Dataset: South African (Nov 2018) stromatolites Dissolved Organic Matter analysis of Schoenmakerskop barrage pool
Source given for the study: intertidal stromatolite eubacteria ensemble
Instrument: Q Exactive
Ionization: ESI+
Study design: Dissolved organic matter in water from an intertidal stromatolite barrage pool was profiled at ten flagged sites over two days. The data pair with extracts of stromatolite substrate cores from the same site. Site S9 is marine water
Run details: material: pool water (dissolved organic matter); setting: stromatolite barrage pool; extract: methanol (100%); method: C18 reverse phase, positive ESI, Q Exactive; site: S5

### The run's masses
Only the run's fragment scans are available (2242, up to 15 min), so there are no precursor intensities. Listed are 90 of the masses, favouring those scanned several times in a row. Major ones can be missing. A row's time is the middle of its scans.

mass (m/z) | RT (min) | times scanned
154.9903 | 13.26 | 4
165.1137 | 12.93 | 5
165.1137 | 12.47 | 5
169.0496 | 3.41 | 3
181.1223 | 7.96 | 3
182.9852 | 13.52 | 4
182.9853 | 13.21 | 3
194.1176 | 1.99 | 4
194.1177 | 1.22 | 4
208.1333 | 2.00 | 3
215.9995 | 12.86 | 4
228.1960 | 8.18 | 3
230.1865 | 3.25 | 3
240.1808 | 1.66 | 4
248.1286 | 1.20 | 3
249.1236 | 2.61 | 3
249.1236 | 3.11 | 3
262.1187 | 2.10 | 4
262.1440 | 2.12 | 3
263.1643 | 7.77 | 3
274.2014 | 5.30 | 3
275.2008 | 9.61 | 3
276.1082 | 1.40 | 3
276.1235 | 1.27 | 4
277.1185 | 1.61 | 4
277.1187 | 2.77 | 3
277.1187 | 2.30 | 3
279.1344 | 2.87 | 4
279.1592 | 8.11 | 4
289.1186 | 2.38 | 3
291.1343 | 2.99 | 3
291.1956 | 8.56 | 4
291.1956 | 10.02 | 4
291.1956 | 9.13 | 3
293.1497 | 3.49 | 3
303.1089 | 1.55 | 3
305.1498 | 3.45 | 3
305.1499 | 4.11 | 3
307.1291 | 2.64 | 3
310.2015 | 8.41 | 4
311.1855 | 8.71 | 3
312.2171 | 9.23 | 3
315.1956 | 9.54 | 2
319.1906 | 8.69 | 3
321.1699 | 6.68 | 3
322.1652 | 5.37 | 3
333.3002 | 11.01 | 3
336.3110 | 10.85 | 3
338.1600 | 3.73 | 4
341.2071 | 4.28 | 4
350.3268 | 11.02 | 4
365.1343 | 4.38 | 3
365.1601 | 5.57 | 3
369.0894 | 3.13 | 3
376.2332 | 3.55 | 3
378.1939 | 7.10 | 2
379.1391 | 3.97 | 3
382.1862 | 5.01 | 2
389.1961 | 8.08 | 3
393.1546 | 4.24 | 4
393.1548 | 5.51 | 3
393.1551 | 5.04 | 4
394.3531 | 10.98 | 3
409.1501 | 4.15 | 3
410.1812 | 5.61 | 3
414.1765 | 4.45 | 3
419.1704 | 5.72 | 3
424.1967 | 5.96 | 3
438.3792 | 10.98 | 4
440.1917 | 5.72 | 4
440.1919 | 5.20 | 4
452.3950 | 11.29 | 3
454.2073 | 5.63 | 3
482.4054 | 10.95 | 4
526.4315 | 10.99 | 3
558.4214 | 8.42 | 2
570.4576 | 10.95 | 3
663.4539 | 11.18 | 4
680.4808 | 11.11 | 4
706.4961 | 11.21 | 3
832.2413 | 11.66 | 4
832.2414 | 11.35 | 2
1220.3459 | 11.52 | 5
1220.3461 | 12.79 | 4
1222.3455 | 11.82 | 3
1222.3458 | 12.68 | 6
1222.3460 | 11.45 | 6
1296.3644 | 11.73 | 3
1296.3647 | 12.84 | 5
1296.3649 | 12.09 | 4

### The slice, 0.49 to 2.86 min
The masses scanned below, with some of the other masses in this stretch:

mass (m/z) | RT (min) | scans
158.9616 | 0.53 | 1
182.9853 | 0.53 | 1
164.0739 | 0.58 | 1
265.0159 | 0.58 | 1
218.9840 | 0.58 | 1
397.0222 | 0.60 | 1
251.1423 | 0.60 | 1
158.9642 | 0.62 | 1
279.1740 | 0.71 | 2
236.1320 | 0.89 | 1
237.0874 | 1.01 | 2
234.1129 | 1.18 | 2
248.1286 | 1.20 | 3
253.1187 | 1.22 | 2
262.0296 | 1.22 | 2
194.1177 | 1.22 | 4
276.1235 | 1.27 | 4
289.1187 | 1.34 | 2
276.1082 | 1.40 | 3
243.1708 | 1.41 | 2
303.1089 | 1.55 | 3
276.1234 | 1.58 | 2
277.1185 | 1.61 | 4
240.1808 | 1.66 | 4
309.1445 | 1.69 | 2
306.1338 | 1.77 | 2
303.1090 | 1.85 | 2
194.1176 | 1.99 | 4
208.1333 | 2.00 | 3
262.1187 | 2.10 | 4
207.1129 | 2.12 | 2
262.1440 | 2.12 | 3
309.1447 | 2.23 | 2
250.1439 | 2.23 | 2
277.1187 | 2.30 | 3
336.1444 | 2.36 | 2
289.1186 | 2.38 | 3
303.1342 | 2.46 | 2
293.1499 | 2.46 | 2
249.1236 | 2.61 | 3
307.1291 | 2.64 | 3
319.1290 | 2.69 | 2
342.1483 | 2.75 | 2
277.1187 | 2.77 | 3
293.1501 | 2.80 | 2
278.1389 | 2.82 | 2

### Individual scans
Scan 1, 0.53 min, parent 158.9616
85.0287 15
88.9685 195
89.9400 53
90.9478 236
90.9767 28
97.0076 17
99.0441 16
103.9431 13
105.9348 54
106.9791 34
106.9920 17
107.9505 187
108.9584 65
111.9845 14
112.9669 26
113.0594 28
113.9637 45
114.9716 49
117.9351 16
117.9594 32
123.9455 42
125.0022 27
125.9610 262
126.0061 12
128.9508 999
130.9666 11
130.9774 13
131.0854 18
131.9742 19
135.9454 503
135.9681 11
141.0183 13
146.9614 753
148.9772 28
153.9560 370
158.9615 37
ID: Likely salt cluster ion.

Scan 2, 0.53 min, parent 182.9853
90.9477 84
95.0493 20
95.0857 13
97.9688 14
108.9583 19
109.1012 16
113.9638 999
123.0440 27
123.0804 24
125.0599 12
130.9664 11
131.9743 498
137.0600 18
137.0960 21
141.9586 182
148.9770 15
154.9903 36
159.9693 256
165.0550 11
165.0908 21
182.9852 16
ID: Likely inorganic or metal-containing ion. This scan alone may not settle the call.

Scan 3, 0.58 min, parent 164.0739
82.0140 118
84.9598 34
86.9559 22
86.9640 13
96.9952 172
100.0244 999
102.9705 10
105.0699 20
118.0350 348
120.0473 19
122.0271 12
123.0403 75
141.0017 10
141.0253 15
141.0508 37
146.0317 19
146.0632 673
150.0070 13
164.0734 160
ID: Composition C6H14NO2S+; not identified further. This scan alone may not settle the call. Much of the strong signal is not assigned to this ion.

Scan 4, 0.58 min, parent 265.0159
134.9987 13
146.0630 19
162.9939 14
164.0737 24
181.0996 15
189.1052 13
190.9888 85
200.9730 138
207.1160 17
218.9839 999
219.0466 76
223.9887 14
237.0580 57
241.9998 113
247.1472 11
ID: Likely metal adduct ion.

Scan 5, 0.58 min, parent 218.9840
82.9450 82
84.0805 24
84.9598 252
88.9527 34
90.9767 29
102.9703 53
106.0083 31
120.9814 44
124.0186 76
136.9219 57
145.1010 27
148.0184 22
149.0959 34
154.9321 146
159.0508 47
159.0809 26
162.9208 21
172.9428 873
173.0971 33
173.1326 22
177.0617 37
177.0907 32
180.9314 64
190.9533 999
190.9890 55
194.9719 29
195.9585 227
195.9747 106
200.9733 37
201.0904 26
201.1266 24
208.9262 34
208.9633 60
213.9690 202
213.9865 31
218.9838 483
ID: Likely inorganic or metal-containing ion.

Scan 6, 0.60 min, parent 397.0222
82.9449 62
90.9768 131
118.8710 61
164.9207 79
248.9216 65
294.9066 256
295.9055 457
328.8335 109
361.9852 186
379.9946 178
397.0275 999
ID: Likely inorganic or metal-containing ion.

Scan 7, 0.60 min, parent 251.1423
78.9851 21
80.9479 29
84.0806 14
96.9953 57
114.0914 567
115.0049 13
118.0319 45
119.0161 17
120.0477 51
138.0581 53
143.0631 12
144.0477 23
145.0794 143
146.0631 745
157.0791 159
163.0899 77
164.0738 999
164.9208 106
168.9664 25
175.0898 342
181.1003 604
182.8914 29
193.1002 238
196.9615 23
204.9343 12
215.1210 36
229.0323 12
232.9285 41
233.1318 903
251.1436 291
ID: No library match. Tentative formulas, best first: C10H23N2O3S+, score 0.81. The first would be C10H22N2O3S as [M+H]+. If C10H23N2O3S+: peaks explained: 233.1318 C10H21N2O2S+, 193.1002 C7H17N2O2S+, 181.1003 C6H17N2O2S+, 175.0898 C7H15N2OS+, 164.0738 C6H14NO2S+, 163.0899 C6H15N2OS+, 157.0791 C7H13N2S+, 146.0631 C6H12NOS+, 145.0794 C6H13N2S+, 138.0581 C4H12NO2S+, 120.0477 C4H10NOS+, 118.0319 C4H8NOS+, 114.0914 C6H12NO+, 96.9953 CH5O3S+. Neutral losses: H2O to 233.1318.

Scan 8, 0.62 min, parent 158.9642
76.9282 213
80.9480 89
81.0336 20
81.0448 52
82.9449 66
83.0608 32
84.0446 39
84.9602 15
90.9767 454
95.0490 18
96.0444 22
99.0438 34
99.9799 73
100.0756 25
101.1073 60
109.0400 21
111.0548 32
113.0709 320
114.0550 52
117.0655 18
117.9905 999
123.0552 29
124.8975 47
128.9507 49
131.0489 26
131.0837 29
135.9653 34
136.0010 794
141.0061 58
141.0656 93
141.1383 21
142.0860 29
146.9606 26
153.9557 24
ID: Likely salt cluster ion. This scan alone may not settle the call.

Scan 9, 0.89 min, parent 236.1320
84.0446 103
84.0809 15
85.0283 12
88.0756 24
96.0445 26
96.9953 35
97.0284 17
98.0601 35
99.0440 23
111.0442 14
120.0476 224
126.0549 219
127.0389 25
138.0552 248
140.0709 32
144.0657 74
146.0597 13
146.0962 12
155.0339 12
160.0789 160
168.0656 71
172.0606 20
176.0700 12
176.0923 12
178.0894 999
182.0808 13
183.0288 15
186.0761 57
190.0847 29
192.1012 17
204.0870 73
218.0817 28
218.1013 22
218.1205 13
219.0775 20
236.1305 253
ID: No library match. Tentative formulas, best first: C10H22NO3S+, score 0.46.

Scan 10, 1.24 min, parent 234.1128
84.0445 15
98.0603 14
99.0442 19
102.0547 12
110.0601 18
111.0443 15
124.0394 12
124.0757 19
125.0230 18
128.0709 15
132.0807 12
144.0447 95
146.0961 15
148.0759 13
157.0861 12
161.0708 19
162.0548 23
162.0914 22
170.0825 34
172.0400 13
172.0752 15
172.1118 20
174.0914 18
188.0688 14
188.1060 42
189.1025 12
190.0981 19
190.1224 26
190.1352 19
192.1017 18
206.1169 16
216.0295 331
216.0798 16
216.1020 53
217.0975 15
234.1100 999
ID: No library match. No confident formula. Neutral losses: H2O to 216.1020, CH2O2 to 188.1060. Fragments with one fitting formula: 172.1118 C12H14N+, 125.0230 C6H5O3+, 124.0757 C7H10NO+, 110.0601 C6H8NO+, 99.0442 C5H7O2+.

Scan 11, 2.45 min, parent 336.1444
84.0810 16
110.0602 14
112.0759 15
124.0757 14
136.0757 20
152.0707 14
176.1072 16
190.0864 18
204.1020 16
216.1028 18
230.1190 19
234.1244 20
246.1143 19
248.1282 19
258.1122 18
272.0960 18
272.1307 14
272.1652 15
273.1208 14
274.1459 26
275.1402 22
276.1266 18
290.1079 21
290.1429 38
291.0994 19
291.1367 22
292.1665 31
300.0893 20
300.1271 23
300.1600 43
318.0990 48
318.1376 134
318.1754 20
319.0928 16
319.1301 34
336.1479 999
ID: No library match. No confident formula. Neutral losses: C5H8O4 to 204.1020, C6H10O4 to 190.0864. Fragments with one fitting formula: 152.0707 C8H10NO2+, 136.0757 C8H10NO+, 124.0757 C7H10NO+, 112.0759 C6H10NO+, 110.0602 C6H8NO+, 84.0810 C5H10N+. Possible markers: 136.0757 (tyrosine immonium).

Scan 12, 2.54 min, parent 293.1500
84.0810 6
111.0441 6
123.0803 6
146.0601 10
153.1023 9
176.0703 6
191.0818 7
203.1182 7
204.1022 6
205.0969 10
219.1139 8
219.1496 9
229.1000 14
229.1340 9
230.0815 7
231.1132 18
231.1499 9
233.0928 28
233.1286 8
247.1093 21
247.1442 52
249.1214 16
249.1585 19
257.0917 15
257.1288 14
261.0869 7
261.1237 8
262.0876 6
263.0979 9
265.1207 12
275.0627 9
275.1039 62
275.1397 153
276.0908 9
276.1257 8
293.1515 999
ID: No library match. No confident formula. Neutral losses: H2O to 275.1397, CH2O2 to 247.1442. Fragments with one fitting formula: 153.1023 C8H13N2O+.

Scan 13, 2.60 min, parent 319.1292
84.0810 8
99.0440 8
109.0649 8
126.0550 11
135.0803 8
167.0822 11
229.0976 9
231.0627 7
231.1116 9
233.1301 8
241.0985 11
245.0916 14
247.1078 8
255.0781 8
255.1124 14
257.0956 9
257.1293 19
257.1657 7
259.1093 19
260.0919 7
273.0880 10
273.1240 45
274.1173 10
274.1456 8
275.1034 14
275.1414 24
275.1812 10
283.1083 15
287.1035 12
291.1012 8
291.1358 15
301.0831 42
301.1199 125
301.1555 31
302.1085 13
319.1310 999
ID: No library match. No confident formula. Neutral losses: 2 H2O to 283.1083, CH2O2 to 273.1240, CH2O2 + H2O to 255.1124. Fragments with one fitting formula: 126.0550 C6H8NO2+, 109.0649 C7H9O+, 99.0440 C5H7O2+, 84.0810 C5H10N+.

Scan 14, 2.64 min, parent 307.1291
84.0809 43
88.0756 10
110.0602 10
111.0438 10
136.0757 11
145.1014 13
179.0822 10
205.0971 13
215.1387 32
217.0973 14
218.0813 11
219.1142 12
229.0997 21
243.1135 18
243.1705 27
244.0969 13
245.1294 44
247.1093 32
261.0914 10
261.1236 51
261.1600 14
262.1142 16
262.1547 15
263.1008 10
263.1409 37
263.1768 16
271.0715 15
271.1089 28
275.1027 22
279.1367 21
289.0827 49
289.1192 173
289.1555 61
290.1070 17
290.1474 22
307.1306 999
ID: Composition C15H19N2O5+; not identified further. This scan alone may not settle the call.

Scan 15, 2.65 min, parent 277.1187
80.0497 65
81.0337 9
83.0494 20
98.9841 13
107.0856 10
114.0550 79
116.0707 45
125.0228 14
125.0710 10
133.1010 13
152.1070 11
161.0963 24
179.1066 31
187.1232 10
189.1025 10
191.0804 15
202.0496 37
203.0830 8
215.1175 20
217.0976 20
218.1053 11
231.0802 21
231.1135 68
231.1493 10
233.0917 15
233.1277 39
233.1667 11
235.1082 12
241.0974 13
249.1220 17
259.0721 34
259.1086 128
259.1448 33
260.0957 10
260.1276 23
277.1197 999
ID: Likely formula C14H16N2O4 ([M+H]+, ion C14H17N2O4+). This scan alone may not settle the call.
Peak assignments: m/z 80.0497 C5H6N+; m/z 81.0337 C5H5O+; m/z 83.0494 C5H7O+; m/z 107.0856 C8H11+; m/z 114.0550 C5H8NO2+; m/z 116.0707 C5H10NO2+; m/z 125.0228 C6H5O3+; m/z 125.0710 C6H9N2O+; m/z 133.1010 C10H13+; m/z 152.1070 C9H14NO+; m/z 161.0963 C11H13O+; m/z 179.1066 C11H15O2+ loss of C3H2N2O2; m/z 187.1232 C12H15N2+ loss of C2H2O4; m/z 189.1025 C11H13N2O+ loss of C3H4O3; m/z 202.0496 C11H8NO3+ loss of C3H9NO; m/z 215.1175 C13H15N2O+ loss of CH2O3; m/z 217.0976 C12H13N2O2+ loss of C2H4O2; m/z 231.1135 C13H15N2O2+ loss of CH2O2; m/z 233.0917 C12H13N2O3+ loss of C2H4O; m/z 233.1277 C13H17N2O2+ loss of CO2; m/z 235.1082 C12H15N2O3+ loss of C2H2O; m/z 241.0974 C14H13N2O2+ loss of 2 H2O; m/z 259.1086 C14H15N2O3+ loss of H2O; m/z 277.1197 C14H17N2O4+ (precursor)

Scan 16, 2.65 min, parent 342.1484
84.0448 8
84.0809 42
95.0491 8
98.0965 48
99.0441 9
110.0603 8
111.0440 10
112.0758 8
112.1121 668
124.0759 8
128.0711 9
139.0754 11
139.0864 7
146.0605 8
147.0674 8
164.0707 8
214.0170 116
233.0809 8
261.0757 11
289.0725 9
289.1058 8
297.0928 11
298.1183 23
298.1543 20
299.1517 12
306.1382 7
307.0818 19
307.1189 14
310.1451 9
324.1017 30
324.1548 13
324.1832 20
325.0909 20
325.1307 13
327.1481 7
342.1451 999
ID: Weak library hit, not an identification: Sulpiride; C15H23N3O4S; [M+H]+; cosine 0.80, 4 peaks. Tentative formulas, best first: C15H24N3O4S+, score 0.32; C23H20NO2+, score 0.09. Fragments with one fitting formula: 112.1121 C7H14N+, 98.0965 C6H12N+, 84.0809 C5H10N+.

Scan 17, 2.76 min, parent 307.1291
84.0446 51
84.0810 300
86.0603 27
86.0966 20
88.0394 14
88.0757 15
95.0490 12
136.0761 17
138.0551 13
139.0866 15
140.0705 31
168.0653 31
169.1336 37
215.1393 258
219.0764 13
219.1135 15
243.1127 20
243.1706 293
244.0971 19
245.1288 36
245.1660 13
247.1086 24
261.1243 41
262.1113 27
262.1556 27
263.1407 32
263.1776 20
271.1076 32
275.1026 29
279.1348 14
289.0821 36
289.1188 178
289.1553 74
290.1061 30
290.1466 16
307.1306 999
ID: Ion formula probably C15H19N2O5+.

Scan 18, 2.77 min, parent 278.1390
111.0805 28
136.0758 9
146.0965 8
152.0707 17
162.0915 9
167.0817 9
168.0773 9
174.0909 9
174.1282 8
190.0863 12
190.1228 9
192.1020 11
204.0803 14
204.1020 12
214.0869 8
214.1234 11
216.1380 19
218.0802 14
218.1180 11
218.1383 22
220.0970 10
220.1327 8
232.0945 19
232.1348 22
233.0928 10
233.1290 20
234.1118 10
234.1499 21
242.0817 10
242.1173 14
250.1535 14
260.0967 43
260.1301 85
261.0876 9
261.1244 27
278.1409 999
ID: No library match. No confident formula. Neutral losses: 2 H2O to 242.1173, CO2 to 234.1499, C2H4O2 to 218.1180, CH2O2 + H2O to 214.1234. Fragments with one fitting formula: 174.1282 C12H16N+, 174.0909 C11H12NO+, 152.0707 C8H10NO2+, 146.0965 C10H12N+, 136.0758 C8H10NO+, 111.0805 C7H11O+.

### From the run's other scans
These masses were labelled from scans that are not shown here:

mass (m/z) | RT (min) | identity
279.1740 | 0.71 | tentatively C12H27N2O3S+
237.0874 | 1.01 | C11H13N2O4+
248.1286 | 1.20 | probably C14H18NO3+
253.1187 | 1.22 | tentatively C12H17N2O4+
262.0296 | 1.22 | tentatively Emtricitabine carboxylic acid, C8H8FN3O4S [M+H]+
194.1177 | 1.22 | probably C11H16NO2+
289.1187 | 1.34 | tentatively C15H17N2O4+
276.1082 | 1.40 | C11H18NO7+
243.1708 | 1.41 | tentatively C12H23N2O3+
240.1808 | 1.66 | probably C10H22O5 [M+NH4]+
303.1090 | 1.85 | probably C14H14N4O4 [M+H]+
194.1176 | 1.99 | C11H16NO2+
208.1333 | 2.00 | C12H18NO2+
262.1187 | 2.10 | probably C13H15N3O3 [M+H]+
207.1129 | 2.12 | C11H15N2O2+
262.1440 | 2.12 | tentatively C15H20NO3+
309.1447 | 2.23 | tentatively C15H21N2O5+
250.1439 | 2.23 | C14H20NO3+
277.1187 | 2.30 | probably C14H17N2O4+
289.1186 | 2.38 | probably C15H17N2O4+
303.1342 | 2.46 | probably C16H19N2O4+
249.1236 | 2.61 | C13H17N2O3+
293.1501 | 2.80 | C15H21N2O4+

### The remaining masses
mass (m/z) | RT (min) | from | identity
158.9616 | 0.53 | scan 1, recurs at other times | probably a salt cluster ion (perhaps background, or a peak's tail)
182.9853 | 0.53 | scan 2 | probably an inorganic or metal-containing ion
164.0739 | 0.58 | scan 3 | probably C6H14NO2S+ (the spectrum may be mixed)
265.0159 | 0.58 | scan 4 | probably a metal adduct ion
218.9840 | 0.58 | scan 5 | probably an inorganic or metal-containing ion
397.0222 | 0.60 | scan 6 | probably an inorganic or metal-containing ion
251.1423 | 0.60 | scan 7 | unknown
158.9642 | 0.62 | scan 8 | probably a salt cluster ion
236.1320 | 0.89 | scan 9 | unknown
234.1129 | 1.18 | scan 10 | unknown
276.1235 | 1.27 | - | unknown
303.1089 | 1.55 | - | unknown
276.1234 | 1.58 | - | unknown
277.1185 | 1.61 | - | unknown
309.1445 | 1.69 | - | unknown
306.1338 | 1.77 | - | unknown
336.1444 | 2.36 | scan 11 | unknown
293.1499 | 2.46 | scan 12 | unknown
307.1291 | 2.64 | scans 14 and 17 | probably C15H19N2O5+
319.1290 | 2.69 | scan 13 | unknown
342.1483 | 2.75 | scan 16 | unknown
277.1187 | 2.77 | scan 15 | probably C14H16N2O4 [M+H]+
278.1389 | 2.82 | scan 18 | unknown